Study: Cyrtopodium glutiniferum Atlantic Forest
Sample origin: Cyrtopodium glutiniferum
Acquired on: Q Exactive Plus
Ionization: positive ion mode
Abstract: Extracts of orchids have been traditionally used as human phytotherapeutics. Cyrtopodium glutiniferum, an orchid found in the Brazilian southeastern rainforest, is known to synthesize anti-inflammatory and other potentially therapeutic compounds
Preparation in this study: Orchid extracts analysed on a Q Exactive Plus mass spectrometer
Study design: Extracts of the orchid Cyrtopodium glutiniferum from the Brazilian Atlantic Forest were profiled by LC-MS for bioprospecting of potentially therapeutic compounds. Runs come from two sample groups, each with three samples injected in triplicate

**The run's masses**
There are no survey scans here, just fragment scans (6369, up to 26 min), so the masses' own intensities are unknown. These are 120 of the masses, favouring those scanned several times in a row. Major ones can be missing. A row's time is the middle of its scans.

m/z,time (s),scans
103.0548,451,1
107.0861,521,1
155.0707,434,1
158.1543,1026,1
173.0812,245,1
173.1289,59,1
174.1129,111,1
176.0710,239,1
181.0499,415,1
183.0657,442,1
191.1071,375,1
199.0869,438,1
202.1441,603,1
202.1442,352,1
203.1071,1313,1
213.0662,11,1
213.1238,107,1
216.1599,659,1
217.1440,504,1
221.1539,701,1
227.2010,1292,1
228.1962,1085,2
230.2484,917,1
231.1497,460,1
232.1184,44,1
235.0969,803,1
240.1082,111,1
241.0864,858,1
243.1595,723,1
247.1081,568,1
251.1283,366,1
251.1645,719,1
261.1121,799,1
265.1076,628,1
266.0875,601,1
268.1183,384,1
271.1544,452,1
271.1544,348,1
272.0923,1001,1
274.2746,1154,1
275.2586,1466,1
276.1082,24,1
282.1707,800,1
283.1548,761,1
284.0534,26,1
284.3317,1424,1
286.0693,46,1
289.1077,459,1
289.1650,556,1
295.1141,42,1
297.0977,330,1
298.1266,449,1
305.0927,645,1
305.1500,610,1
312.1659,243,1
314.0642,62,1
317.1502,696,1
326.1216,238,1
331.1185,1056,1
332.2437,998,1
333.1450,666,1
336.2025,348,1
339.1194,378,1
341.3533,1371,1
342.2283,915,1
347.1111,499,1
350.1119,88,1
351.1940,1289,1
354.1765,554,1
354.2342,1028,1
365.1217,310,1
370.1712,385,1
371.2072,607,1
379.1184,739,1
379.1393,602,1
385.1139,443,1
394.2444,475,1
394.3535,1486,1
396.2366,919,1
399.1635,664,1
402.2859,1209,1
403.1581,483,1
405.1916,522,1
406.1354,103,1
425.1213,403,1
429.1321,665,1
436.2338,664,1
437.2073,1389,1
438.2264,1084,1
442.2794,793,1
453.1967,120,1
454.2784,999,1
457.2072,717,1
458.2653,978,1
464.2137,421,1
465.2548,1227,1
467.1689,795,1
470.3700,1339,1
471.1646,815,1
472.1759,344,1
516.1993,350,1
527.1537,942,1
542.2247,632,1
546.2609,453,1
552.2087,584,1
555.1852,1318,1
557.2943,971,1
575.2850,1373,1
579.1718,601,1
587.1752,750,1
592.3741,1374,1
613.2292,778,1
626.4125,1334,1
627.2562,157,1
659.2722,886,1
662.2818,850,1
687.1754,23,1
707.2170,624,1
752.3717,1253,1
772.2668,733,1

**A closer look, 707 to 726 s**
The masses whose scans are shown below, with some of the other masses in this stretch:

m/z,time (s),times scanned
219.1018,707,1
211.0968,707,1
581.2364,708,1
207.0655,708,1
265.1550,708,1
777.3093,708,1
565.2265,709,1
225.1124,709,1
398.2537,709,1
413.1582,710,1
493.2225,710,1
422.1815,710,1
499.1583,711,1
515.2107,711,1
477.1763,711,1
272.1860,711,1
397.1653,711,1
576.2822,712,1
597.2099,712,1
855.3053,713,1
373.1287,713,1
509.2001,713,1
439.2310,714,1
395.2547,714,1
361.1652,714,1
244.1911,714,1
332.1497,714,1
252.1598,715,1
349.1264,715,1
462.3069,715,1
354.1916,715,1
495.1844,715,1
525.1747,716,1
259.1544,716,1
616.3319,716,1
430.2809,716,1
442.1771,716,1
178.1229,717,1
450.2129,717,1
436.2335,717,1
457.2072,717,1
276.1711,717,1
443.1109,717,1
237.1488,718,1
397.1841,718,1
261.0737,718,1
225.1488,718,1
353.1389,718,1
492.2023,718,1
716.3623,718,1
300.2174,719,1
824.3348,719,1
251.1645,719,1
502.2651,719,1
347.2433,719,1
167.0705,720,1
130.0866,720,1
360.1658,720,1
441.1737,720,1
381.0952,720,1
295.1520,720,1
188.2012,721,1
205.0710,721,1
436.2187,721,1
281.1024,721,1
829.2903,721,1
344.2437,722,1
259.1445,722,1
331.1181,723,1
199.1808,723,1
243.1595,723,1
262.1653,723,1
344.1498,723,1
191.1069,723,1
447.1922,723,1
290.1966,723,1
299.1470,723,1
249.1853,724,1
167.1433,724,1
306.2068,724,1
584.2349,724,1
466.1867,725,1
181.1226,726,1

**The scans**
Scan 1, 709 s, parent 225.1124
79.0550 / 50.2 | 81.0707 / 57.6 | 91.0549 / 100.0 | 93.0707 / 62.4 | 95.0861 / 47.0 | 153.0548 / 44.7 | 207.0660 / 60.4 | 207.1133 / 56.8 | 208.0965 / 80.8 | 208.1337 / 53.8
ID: Composition C12H17O4+; not identified further.
Peak assignments: m/z 79.0550 C6H7+ | m/z 81.0707 C6H9+ | m/z 91.0549 C7H7+ | m/z 93.0707 C7H9+ | m/z 95.0861 C7H11+ | m/z 153.0548 C8H9O3+ (C4H8O lost)

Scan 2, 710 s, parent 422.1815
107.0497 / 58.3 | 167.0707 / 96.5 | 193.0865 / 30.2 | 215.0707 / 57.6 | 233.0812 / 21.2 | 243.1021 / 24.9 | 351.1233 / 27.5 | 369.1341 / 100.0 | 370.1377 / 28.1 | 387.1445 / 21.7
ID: C21H28NO8+; most likely C21H24O8 as [M+NH4]+. No structure assigned.
Peak assignments: m/z 107.0497 C7H7O+ | m/z 167.0707 C9H11O3+ | m/z 193.0865 C11H13O3+ | m/z 215.0707 C13H11O3+ | m/z 233.0812 C13H13O4+ | m/z 243.1021 C15H15O3+

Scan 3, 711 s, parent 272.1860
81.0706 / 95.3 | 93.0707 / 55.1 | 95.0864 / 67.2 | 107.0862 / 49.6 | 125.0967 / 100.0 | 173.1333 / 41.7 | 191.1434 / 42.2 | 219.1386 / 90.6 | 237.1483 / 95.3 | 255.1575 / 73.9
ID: C14H26NO4+; most likely C14H22O4 as [M+NH4]+. No structure assigned.
Peak assignments: m/z 81.0706 C6H9+ | m/z 93.0707 C7H9+ | m/z 95.0864 C7H11+ | m/z 107.0862 C8H11+ | m/z 125.0967 C8H13O+ | m/z 173.1333 C13H17+ | m/z 191.1434 C13H19O+ | m/z 219.1386 C14H19O2+ (2 H2O + NH3 lost)

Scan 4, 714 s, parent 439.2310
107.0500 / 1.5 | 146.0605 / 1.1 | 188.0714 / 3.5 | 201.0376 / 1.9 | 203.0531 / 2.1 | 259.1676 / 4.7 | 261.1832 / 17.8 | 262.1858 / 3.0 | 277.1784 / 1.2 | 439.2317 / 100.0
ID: C21H36NaO8+; most likely C21H36O8 as [M+Na]+. No structure assigned.
Peak assignments: m/z 107.0500 C7H7O+ | m/z 201.0376 C6H10NaO6+ | m/z 203.0531 C6H12NaO6+ | m/z 259.1676 C15H24NaO2+ | m/z 261.1832 C15H26NaO2+ | m/z 277.1784 C15H26NaO3+ | m/z 439.2317 C21H36NaO8+ (precursor)

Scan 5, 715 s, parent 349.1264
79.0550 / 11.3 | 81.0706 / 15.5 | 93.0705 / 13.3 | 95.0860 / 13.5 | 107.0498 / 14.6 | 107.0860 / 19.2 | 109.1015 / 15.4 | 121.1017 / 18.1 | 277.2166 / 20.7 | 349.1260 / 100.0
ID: C16H22NaO7+; most likely C16H22O7 as [M+Na]+. No structure assigned. Another ion of the same compound would help confirm this.
Peak assignments: m/z 79.0550 C6H7+ | m/z 81.0706 C6H9+ | m/z 93.0705 C7H9+ | m/z 95.0860 C7H11+ | m/z 107.0498 C7H7O+ | m/z 107.0860 C8H11+ | m/z 109.1015 C8H13+ | m/z 121.1017 C9H13+ | m/z 349.1260 C16H22NaO7+ (precursor)

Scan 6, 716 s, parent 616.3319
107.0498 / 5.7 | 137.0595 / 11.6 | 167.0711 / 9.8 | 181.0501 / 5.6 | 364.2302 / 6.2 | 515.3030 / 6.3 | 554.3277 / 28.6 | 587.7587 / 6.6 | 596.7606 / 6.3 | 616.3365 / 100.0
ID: Low-mass fragments fit 107.0498 C7H7O+.

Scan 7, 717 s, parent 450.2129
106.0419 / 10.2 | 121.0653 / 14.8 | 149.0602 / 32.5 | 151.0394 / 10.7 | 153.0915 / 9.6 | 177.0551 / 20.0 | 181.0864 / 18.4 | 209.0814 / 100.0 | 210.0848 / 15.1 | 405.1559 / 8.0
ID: C23H32NO8+; most likely C23H28O8 as [M+NH4]+. No structure assigned.
Peak assignments: m/z 106.0419 C7H6O+• | m/z 121.0653 C8H9O+ | m/z 149.0602 C9H9O2+ | m/z 151.0394 C8H7O3+ | m/z 153.0915 C9H13O2+ | m/z 177.0551 C10H9O3+ | m/z 181.0864 C10H13O3+ | m/z 209.0814 C11H13O4+ | m/z 405.1559 C21H25O8+ (C2H7N lost)

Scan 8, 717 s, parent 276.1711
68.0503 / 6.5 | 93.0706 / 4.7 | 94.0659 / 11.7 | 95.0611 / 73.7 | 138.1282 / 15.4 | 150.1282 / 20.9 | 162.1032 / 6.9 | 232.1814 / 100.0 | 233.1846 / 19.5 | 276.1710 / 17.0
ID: Composition C15H22N3O2+; not identified further.
Candidates for C15H21N3O2 [M+H]+, with the chance of each: CCCCCc1cccn1C(Cc1cnc[nH]1)C(=O)O (in silico), p=12% | none of these, p=88%
Peak assignments: m/z 68.0503 C4H6N+ | m/z 93.0706 C7H9+ | m/z 94.0659 C6H8N+ | m/z 95.0611 C5H7N2+ | m/z 138.1282 C9H16N+ | m/z 150.1282 C10H16N+ | m/z 162.1032 C9H12N3+ | m/z 232.1814 C14H22N3+ (CO2 lost) | m/z 276.1710 C15H22N3O2+ (precursor)

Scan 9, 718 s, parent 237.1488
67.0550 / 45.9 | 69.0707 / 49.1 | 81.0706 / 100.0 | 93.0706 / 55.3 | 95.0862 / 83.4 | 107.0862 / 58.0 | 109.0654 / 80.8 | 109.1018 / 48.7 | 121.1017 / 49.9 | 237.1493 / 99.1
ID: Composition C14H21O3+; not identified further.
Peak assignments: m/z 67.0550 C5H7+ | m/z 69.0707 C5H9+ | m/z 81.0706 C6H9+ | m/z 93.0706 C7H9+ | m/z 95.0862 C7H11+ | m/z 107.0862 C8H11+ | m/z 109.0654 C7H9O+ | m/z 109.1018 C8H13+ | m/z 121.1017 C9H13+ | m/z 237.1493 C14H21O3+ (precursor)

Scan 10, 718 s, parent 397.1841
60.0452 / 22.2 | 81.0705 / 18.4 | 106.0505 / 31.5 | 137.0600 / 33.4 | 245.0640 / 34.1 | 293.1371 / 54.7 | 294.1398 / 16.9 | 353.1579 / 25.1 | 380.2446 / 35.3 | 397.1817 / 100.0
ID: C18H30NaO8+; most likely C18H30O8 as [M+Na]+. No structure assigned.
Peak assignments: m/z 81.0705 C6H9+ | m/z 137.0600 C8H9O2+ | m/z 245.0640 C8H14NaO7+ | m/z 293.1371 C14H22NaO5+ | m/z 353.1579 C16H26NaO7+ (C2H4O lost) | m/z 397.1817 C18H30NaO8+ (precursor)

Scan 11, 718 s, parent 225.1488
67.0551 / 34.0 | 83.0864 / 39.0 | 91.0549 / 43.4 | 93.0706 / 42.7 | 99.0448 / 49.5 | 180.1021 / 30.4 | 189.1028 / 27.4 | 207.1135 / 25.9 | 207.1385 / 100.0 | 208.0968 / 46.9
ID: Composition C13H21O3+; not identified further.
Peak assignments: m/z 67.0551 C5H7+ | m/z 83.0864 C6H11+ | m/z 91.0549 C7H7+ | m/z 93.0706 C7H9+ | m/z 99.0448 C5H7O2+ | m/z 207.1385 C13H19O2+ (H2O lost)

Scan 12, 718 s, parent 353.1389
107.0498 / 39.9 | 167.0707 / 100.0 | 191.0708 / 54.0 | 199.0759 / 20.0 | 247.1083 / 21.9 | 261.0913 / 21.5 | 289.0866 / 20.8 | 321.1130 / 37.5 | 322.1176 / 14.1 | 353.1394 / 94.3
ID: Mass differences fit CH4O to 321.1130. Low-mass fragments fit 107.0498 C7H7O+.

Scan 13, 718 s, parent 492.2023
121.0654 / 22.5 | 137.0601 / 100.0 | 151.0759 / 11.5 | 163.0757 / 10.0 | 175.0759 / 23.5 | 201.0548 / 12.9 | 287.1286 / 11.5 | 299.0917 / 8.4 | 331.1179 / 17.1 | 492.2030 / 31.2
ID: Ion formula probably C28H30NO7+.
Peak assignments: m/z 121.0654 C8H9O+ | m/z 137.0601 C8H9O2+ | m/z 151.0759 C9H11O2+ | m/z 163.0757 C10H11O2+ | m/z 175.0759 C11H11O2+ | m/z 201.0548 C12H9O3+ | m/z 287.1286 C17H19O4+ | m/z 492.2030 C28H30NO7+ (precursor)

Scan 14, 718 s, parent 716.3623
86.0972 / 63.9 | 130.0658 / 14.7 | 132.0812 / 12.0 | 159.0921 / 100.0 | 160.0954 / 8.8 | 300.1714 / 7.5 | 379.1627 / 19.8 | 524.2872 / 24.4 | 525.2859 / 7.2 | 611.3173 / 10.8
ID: Ion formula probably C34H50N7O10+.
Peak assignments: m/z 86.0972 C5H12N+ | m/z 130.0658 C9H8N+ | m/z 132.0812 C9H10N+ | m/z 159.0921 C10H11N2+ | m/z 300.1714 C17H22N3O2+ | m/z 524.2872 C27H42NO9+

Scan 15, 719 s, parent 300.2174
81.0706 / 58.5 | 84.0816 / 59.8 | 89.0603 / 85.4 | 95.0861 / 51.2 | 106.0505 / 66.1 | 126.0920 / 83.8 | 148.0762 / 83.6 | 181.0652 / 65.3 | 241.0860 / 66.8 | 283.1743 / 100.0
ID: Ion formula probably C16H30NO4+.
Peak assignments: m/z 81.0706 C6H9+ | m/z 95.0861 C7H11+

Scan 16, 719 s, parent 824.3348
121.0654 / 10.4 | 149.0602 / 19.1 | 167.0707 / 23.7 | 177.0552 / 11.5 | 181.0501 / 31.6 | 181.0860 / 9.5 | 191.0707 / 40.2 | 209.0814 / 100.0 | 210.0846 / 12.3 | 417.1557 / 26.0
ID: C39H54NO18+; most likely C39H50O18 as [M+NH4]+. No structure assigned. Class: Lignan glycosides.
Candidates for C39H50O18 [M+NH4]+, with the chance of each: COc1cc(C2OCC3C(c4cc(OC)c(OC(CO)C(O)c5cc(OC)c(OC6OC(CO)C(O)C(O)C6O)c(OC)c5)c(OC)c4)OCC23)cc(OC)c1O, p=9% | COc1cc(C(O)C(CO)Oc2c(OC)cc(C3OCC4C(c5cc(OC)c(OC6OC(CO)C(O)C(O)C6O)c(OC)c5)OCC34)cc2OC)cc(OC)c1O, p=7% | none of these, p=84%
Peak assignments: m/z 121.0654 C8H9O+ | m/z 149.0602 C9H9O2+ | m/z 167.0707 C9H11O3+ | m/z 177.0552 C10H9O3+ | m/z 181.0501 C9H9O4+ | m/z 181.0860 C10H13O3+ | m/z 191.0707 C11H11O3+ | m/z 209.0814 C11H13O4+ | m/z 417.1557 C22H25O8+

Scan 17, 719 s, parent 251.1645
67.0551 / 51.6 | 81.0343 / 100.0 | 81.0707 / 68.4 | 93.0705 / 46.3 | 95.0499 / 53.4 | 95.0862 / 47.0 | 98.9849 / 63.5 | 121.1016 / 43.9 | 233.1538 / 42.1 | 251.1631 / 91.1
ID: Mass differences fit H2O to 233.1538. Low-mass fragments fit 121.1016 C9H13+, 95.0862 C7H11+, 95.0499 C6H7O+, 93.0705 C7H9+, 81.0707 C6H9+, 81.0343 C5H5O+, 67.0551 C5H7+.

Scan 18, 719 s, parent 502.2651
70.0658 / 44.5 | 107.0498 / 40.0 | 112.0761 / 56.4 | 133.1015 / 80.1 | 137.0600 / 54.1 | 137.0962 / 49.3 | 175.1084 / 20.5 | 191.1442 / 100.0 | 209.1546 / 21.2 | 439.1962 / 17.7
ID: Ion formula probably C24H40NO10+.
Peak assignments: m/z 107.0498 C7H7O+ | m/z 133.1015 C10H13+ | m/z 137.0600 C8H9O2+ | m/z 137.0962 C9H13O+ | m/z 191.1442 C13H19O+ | m/z 209.1546 C13H21O2+

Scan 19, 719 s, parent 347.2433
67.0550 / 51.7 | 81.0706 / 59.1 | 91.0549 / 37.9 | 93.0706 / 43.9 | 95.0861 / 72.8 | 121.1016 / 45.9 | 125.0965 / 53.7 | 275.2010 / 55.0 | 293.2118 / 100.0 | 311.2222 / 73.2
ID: A weak lead: FA 18:1;O4, C18H34O6, [M+H]+.
Peak assignments: m/z 67.0550 C5H7+ | m/z 81.0706 C6H9+ | m/z 91.0549 C7H7+ | m/z 93.0706 C7H9+ | m/z 95.0861 C7H11+ | m/z 121.1016 C9H13+ | m/z 125.0965 C8H13O+ | m/z 293.2118 C18H29O3+ (3 H2O lost)

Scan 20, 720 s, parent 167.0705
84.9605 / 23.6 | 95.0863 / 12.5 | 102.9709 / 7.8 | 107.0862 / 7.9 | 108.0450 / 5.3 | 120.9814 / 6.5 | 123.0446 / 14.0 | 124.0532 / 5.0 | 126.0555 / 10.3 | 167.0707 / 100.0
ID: C9H11O3+; most likely C9H10O3 as [M+H]+. No structure assigned.

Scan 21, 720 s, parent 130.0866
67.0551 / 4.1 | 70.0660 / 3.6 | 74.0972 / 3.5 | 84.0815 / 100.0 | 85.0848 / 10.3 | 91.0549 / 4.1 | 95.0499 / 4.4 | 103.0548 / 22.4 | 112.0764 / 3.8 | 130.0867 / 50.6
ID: C6H12NO2+; most likely C6H11NO2 as [M+H]+. No structure assigned.
Peak assignments: m/z 67.0551 C5H7+ (CH5NO2 lost) | m/z 84.0815 C5H10N+ (CH2O2 lost) | m/z 95.0499 C6H7O+ (H2O + NH3 lost) | m/z 130.0867 C6H12NO2+ (precursor)

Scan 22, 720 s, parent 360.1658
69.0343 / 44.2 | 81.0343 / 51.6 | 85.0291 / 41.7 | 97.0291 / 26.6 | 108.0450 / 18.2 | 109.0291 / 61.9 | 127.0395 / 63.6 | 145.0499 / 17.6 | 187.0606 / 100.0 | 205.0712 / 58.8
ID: C16H26NO8+; most likely C16H22O8 as [M+NH4]+. No structure assigned.
Peak assignments: m/z 69.0343 C4H5O+ | m/z 81.0343 C5H5O+ | m/z 85.0291 C4H5O2+ | m/z 97.0291 C5H5O2+ | m/z 109.0291 C6H5O2+ | m/z 127.0395 C6H7O3+ | m/z 145.0499 C6H9O4+ | m/z 187.0606 C8H11O5+ | m/z 205.0712 C8H13O6+

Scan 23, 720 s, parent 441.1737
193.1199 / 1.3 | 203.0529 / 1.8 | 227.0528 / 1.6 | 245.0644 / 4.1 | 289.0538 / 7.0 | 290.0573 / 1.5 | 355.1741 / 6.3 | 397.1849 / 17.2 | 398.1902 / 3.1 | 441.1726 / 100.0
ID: Mass differences fit CO2 to 397.1849, C3H2O3 to 355.1741.

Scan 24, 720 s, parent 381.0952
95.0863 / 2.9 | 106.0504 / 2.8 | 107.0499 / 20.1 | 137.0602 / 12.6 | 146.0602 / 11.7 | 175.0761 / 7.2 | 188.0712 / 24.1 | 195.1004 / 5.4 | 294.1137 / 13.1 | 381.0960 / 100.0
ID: Elutes with scan 22, and together they fit one molecule, C16H22O8, as [M+NH4]+ there and [M+K]+ here. The ion is then C16H22KO8+.

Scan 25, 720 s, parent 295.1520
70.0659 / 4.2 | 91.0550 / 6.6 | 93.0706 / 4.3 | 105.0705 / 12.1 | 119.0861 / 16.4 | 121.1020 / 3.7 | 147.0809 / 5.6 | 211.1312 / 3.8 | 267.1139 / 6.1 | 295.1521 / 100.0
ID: Low-mass fragments fit 121.1020 C9H13+, 119.0861 C9H11+, 105.0705 C8H9+, 93.0706 C7H9+, 91.0550 C7H7+, 70.0659 C4H8N+.

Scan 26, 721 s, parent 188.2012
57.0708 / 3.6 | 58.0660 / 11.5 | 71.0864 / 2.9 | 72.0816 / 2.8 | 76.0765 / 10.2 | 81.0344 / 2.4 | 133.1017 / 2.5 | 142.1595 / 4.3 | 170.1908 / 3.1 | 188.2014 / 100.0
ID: C11H26NO+; most likely C11H25NO as [M+H]+. No structure assigned.
Peak assignments: m/z 57.0708 C4H9+ | m/z 58.0660 C3H8N+ | m/z 71.0864 C5H11+ | m/z 72.0816 C4H10N+ | m/z 76.0765 C3H10NO+ | m/z 142.1595 C9H20N+ (C2H6O lost) | m/z 170.1908 C11H24N+ (H2O lost) | m/z 188.2014 C11H26NO+ (precursor)

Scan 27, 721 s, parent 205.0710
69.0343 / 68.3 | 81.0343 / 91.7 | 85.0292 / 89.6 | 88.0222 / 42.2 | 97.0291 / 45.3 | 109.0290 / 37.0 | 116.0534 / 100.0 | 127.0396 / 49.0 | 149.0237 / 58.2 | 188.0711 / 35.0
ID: Low-mass fragments fit 127.0396 C6H7O3+, 97.0291 C5H5O2+, 85.0292 C4H5O2+, 81.0343 C5H5O+, 69.0343 C4H5O+.

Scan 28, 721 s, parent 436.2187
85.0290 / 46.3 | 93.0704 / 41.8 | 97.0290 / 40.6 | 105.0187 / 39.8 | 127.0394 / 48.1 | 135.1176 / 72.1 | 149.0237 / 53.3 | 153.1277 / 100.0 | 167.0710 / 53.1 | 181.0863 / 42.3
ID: Composition C19H34NO10+; not identified further.
Peak assignments: m/z 85.0290 C4H5O2+ | m/z 93.0704 C7H9+ | m/z 97.0290 C5H5O2+ | m/z 105.0187 C3H5O4+ | m/z 127.0394 C6H7O3+ | m/z 135.1176 C10H15+ | m/z 149.0237 C8H5O3+ | m/z 153.1277 C10H17O+ | m/z 167.0710 C9H11O3+ | m/z 181.0863 C10H13O3+

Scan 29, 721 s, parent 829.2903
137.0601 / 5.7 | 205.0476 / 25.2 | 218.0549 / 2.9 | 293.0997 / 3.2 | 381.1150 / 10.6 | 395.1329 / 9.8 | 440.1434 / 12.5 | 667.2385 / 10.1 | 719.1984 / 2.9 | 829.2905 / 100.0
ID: Elutes with scan 16, and together they fit one molecule, C39H50O18, as [M+NH4]+ there and [M+Na]+ here. That would make the ion C39H50NaO18+.
Candidates for C39H50O18 [M+Na]+, with the chance of each: COc1cc(C2OCC3C(c4cc(OC)c(OC(CO)C(O)c5cc(OC)c(OC6OC(CO)C(O)C(O)C6O)c(OC)c5)c(OC)c4)OCC23)cc(OC)c1O, p=19% | COc1cc(C2OCC3C(c4cc(OC)c(OC(CO)C(O)c5ccc(OC)c(OC6OC(CO)C(O)C(O)C6O)c5OC)c(OC)c4)OCC23)cc(OC)c1O (in silico), p=7% | none of these, p=74%
Peak assignments: m/z 137.0601 C8H9O2+ | m/z 205.0476 C9H10NaO4+ | m/z 381.1150 C25H17O4+ | m/z 395.1329 C17H24NaO9+ | m/z 440.1434 C31H20O3+• | m/z 667.2385 C33H40NaO13+ | m/z 829.2905 C39H50NaO18+ (precursor)

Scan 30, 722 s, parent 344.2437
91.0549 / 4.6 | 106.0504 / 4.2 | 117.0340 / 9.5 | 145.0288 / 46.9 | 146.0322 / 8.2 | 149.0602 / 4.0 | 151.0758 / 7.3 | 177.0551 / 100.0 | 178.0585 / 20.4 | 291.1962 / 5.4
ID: Ion formula probably C18H34NO5+.
Peak assignments: m/z 91.0549 C7H7+ | m/z 117.0340 C8H5O+ | m/z 145.0288 C9H5O2+ | m/z 151.0758 C9H11O2+ | m/z 177.0551 C10H9O3+ | m/z 291.1962 C18H27O3+ (2 H2O + NH3 lost)

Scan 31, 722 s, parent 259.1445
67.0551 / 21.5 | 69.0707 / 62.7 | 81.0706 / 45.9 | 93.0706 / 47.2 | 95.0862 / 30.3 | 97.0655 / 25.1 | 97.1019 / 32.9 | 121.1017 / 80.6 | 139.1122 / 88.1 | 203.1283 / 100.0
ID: Ion formula probably C15H19N2O2+. Another ion of the same compound would help confirm this.
Peak assignments: m/z 67.0551 C5H7+ | m/z 69.0707 C5H9+ | m/z 81.0706 C6H9+ | m/z 93.0706 C7H9+ | m/z 95.0862 C7H11+ | m/z 97.0655 C6H9O+ | m/z 97.1019 C7H13+ | m/z 121.1017 C9H13+ | m/z 139.1122 C9H15O+

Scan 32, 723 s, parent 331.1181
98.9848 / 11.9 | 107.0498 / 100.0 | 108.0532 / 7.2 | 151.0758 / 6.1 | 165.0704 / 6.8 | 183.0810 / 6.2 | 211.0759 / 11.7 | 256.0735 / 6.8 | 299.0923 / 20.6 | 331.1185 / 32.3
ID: C18H19O6+; most likely C18H18O6 as [M+H]+. No structure assigned.
Peak assignments: m/z 107.0498 C7H7O+ | m/z 151.0758 C9H11O2+ | m/z 165.0704 C13H9+ | m/z 183.0810 C13H11O+ | m/z 211.0759 C14H11O2+ | m/z 299.0923 C17H15O5+ (CH4O lost) | m/z 331.1185 C18H19O6+ (precursor)

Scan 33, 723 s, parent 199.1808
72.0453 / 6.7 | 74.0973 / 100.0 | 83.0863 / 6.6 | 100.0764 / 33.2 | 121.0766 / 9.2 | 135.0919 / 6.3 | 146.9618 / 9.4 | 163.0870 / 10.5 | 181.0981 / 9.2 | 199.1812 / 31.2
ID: C11H23N2O+; most likely C11H22N2O as [M+H]+. No structure assigned. Class: Organic carbonic acids and derivatives.
Candidates for C11H22N2O [M+H]+, with the chance of each: 3-cyclohexyl-1,1-diethylurea, CCN(CC)C(=O)NC1CCCCC1, p=16% | 3-(cyclopentylmethyl)-1,1-diethylurea, CCN(CC)C(=O)NCC1CCCC1, p=5% | none of these, p=79%
Peak assignments: m/z 72.0453 C3H6NO+ | m/z 74.0973 C4H12N+ | m/z 83.0863 C6H11+ | m/z 100.0764 C5H10NO+ (C6H13N lost) | m/z 199.1812 C11H23N2O+ (precursor)

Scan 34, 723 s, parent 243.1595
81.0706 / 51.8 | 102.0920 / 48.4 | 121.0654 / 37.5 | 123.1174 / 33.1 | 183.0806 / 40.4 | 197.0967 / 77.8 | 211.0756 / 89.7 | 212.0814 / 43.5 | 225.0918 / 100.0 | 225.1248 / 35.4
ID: Composition C13H23O4+; not identified further. Another ion of the same compound would help confirm this.

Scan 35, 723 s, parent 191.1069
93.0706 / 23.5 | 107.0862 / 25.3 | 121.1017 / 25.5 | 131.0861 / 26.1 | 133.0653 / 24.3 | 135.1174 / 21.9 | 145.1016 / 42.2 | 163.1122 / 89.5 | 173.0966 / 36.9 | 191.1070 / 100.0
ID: Composition C12H15O2+; not identified further. Possibly formed in the source.
Peak assignments: m/z 93.0706 C7H9+ (C5H6O2 lost) | m/z 107.0862 C8H11+ (C4H4O2 lost) | m/z 121.1017 C9H13+ (C3H2O2 lost) | m/z 131.0861 C10H11+ (C2H4O2 lost) | m/z 133.0653 C9H9O+ (C3H6O lost) | m/z 135.1174 C10H15+ (C2O2 lost) | m/z 145.1016 C11H13+ (CH2O2 lost) | m/z 163.1122 C11H15O+ (CO lost) | m/z 173.0966 C12H13O+ (H2O lost) | m/z 191.1070 C12H15O2+ (precursor)

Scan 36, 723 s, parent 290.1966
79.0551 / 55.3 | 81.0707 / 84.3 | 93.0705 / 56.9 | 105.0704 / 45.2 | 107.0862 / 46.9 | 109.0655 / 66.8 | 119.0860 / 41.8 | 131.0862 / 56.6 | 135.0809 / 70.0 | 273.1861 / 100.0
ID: Ion formula probably C14H28NO5+. Another ion of the same compound would help confirm this.
Peak assignments: m/z 79.0551 C6H7+ | m/z 81.0707 C6H9+ | m/z 93.0705 C7H9+ | m/z 105.0704 C8H9+ | m/z 107.0862 C8H11+ | m/z 109.0655 C7H9O+ | m/z 119.0860 C9H11+ | m/z 131.0862 C10H11+ | m/z 135.0809 C9H11O+

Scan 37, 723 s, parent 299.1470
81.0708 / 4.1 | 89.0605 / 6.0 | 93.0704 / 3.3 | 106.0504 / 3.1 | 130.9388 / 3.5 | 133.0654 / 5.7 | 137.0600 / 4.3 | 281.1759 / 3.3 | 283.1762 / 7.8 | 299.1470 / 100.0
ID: Ion formula probably C13H24NaO6+. This spectrum alone may not be enough to confirm it.
Peak assignments: m/z 81.0708 C6H9+ | m/z 89.0605 C4H9O2+ | m/z 93.0704 C7H9+ | m/z 133.0654 C9H9O+ | m/z 137.0600 C8H9O2+ | m/z 299.1470 C13H24NaO6+ (precursor)

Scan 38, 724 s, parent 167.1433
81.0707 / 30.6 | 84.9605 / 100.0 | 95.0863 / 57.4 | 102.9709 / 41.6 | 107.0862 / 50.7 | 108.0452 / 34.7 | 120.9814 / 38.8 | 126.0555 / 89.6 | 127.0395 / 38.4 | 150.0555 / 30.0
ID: C11H19O+; most likely C11H18O as [M+H]+. No structure assigned. Some main peaks are unassigned, so the spectrum may be mixed.

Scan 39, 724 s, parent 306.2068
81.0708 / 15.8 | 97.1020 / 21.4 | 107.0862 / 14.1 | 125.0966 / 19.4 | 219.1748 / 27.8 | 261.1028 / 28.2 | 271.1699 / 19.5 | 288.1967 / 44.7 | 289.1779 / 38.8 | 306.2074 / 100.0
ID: Composition C18H28NO3+; not identified further.
Peak assignments: m/z 81.0708 C6H9+ | m/z 97.1020 C7H13+ | m/z 107.0862 C8H11+ | m/z 125.0966 C8H13O+ | m/z 219.1748 C15H23O+ (C3H5NO2 lost) | m/z 271.1699 C18H23O2+ (H2O + NH3 lost) | m/z 288.1967 C18H26NO2+ (H2O lost) | m/z 306.2074 C18H28NO3+ (precursor)

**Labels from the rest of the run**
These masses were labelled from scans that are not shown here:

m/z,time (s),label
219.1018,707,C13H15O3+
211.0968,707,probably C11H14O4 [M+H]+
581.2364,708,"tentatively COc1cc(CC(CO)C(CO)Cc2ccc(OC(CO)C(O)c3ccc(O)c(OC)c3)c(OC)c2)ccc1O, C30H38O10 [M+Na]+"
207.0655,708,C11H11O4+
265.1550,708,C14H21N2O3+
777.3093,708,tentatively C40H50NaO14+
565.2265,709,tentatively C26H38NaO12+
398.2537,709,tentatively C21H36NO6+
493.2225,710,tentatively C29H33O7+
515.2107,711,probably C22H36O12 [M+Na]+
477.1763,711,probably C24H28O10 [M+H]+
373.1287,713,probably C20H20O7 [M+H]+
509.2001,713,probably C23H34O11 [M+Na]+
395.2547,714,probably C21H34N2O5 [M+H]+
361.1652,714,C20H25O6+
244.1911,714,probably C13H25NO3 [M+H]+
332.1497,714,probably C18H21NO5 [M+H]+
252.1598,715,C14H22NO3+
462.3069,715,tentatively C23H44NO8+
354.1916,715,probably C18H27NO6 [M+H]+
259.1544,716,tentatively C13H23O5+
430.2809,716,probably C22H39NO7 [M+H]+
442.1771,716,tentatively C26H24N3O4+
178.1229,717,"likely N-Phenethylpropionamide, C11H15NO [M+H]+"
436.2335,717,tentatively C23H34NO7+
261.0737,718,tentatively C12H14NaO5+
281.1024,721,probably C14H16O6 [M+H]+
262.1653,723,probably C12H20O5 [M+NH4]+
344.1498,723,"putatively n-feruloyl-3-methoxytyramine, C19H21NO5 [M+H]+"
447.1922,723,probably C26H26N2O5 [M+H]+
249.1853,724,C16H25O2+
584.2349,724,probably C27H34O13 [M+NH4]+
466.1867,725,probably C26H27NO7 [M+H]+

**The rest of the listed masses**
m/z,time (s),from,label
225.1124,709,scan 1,C12H17O4+
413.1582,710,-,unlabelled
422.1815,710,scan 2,probably C21H24O8 [M+NH4]+
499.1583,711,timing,probably [M+Na]+ of the molecule that gives 477.1763 (C24H28O10)
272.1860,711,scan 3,probably C14H22O4 [M+NH4]+
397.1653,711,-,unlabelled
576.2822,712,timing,probably [M+NH4]+ of the molecule that gives 581.2364 (C30H38O10)
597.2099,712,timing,probably [M+K]+ of the molecule that gives 581.2364 (C30H38O10)
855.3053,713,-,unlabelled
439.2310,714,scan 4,probably C21H36O8 [M+Na]+
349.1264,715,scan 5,probably C16H22O7 [M+Na]+
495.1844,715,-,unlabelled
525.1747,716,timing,probably [M+K]+ of the molecule that gives 509.2001 (C23H34O11)
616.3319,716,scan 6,unlabelled
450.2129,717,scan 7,probably C23H28O8 [M+NH4]+
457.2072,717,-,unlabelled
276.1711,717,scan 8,C15H22N3O2+
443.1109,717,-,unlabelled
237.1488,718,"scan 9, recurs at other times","C14H21O3+ (perhaps background, or a peak's tail)"
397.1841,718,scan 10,probably C18H30O8 [M+Na]+
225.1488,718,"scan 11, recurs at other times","C13H21O3+ (perhaps background, or a peak's tail)"
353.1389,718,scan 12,unlabelled
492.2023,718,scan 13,tentatively C28H30NO7+
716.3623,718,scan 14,tentatively C34H50N7O10+
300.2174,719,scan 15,tentatively C16H30NO4+
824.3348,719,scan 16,probably C39H50O18 [M+NH4]+
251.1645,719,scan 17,unlabelled
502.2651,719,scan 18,tentatively C24H40NO10+
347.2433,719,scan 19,"tentatively FA 18:1;O4, C18H34O6 [M+H]+"
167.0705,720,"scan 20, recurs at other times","probably C9H10O3 [M+H]+ (perhaps background, or a peak's tail)"
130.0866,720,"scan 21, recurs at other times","probably C6H11NO2 [M+H]+ (perhaps background, or a peak's tail)"
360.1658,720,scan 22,probably C16H22O8 [M+NH4]+
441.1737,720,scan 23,unlabelled
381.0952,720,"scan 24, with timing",probably [M+K]+ of the molecule that gives 360.1658 (C16H22O8)
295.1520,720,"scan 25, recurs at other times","unlabelled (perhaps background, or a peak's tail)"
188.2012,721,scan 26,probably C11H25NO [M+H]+
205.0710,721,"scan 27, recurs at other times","unlabelled (perhaps background, or a peak's tail)"
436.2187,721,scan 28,C19H34NO10+
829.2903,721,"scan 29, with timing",probably [M+Na]+ of the molecule that gives 824.3348 (C39H50O18)
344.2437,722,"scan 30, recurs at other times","tentatively C18H34NO5+ (perhaps background, or a peak's tail)"
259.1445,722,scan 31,tentatively C15H19N2O2+
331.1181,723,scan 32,probably C18H18O6 [M+H]+
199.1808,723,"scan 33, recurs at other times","probably C11H22N2O [M+H]+ (perhaps background, or a peak's tail)"
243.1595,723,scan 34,probably C13H23O4+
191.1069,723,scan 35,C12H15O2+
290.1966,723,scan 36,tentatively C14H28NO5+
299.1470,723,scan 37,tentatively C13H24NaO6+
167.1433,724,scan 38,probably C11H18O [M+H]+ (the spectrum may be mixed)
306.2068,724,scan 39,C18H28NO3+
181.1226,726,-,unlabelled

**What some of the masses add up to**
- At 708 s, 3 masses probably come from one molecule, tentatively COc1cc(CC(CO)C(CO)Cc2ccc(OC(CO)C(O)c3ccc(O)c(OC)c3)c(OC)c2)ccc1O (C30H38O10): 581.2364 [M+Na]+, 576.2822 [M+NH4]+ and 597.2099 [M+K]+.
- At 711 s, 2 masses probably come from one molecule, C24H28O10: 477.1763 [M+H]+ and 499.1583 [M+Na]+.
- At 713 s, 2 masses probably come from one molecule, C23H34O11: 509.2001 [M+Na]+ and 525.1747 [M+K]+.
- At 719 s, 2 masses probably come from one molecule, C39H50O18: 824.3348 [M+NH4]+ and 829.2903 [M+Na]+.
- At 720 s, 2 masses probably come from one molecule, C16H22O8: 360.1658 [M+NH4]+ and 381.0952 [M+K]+.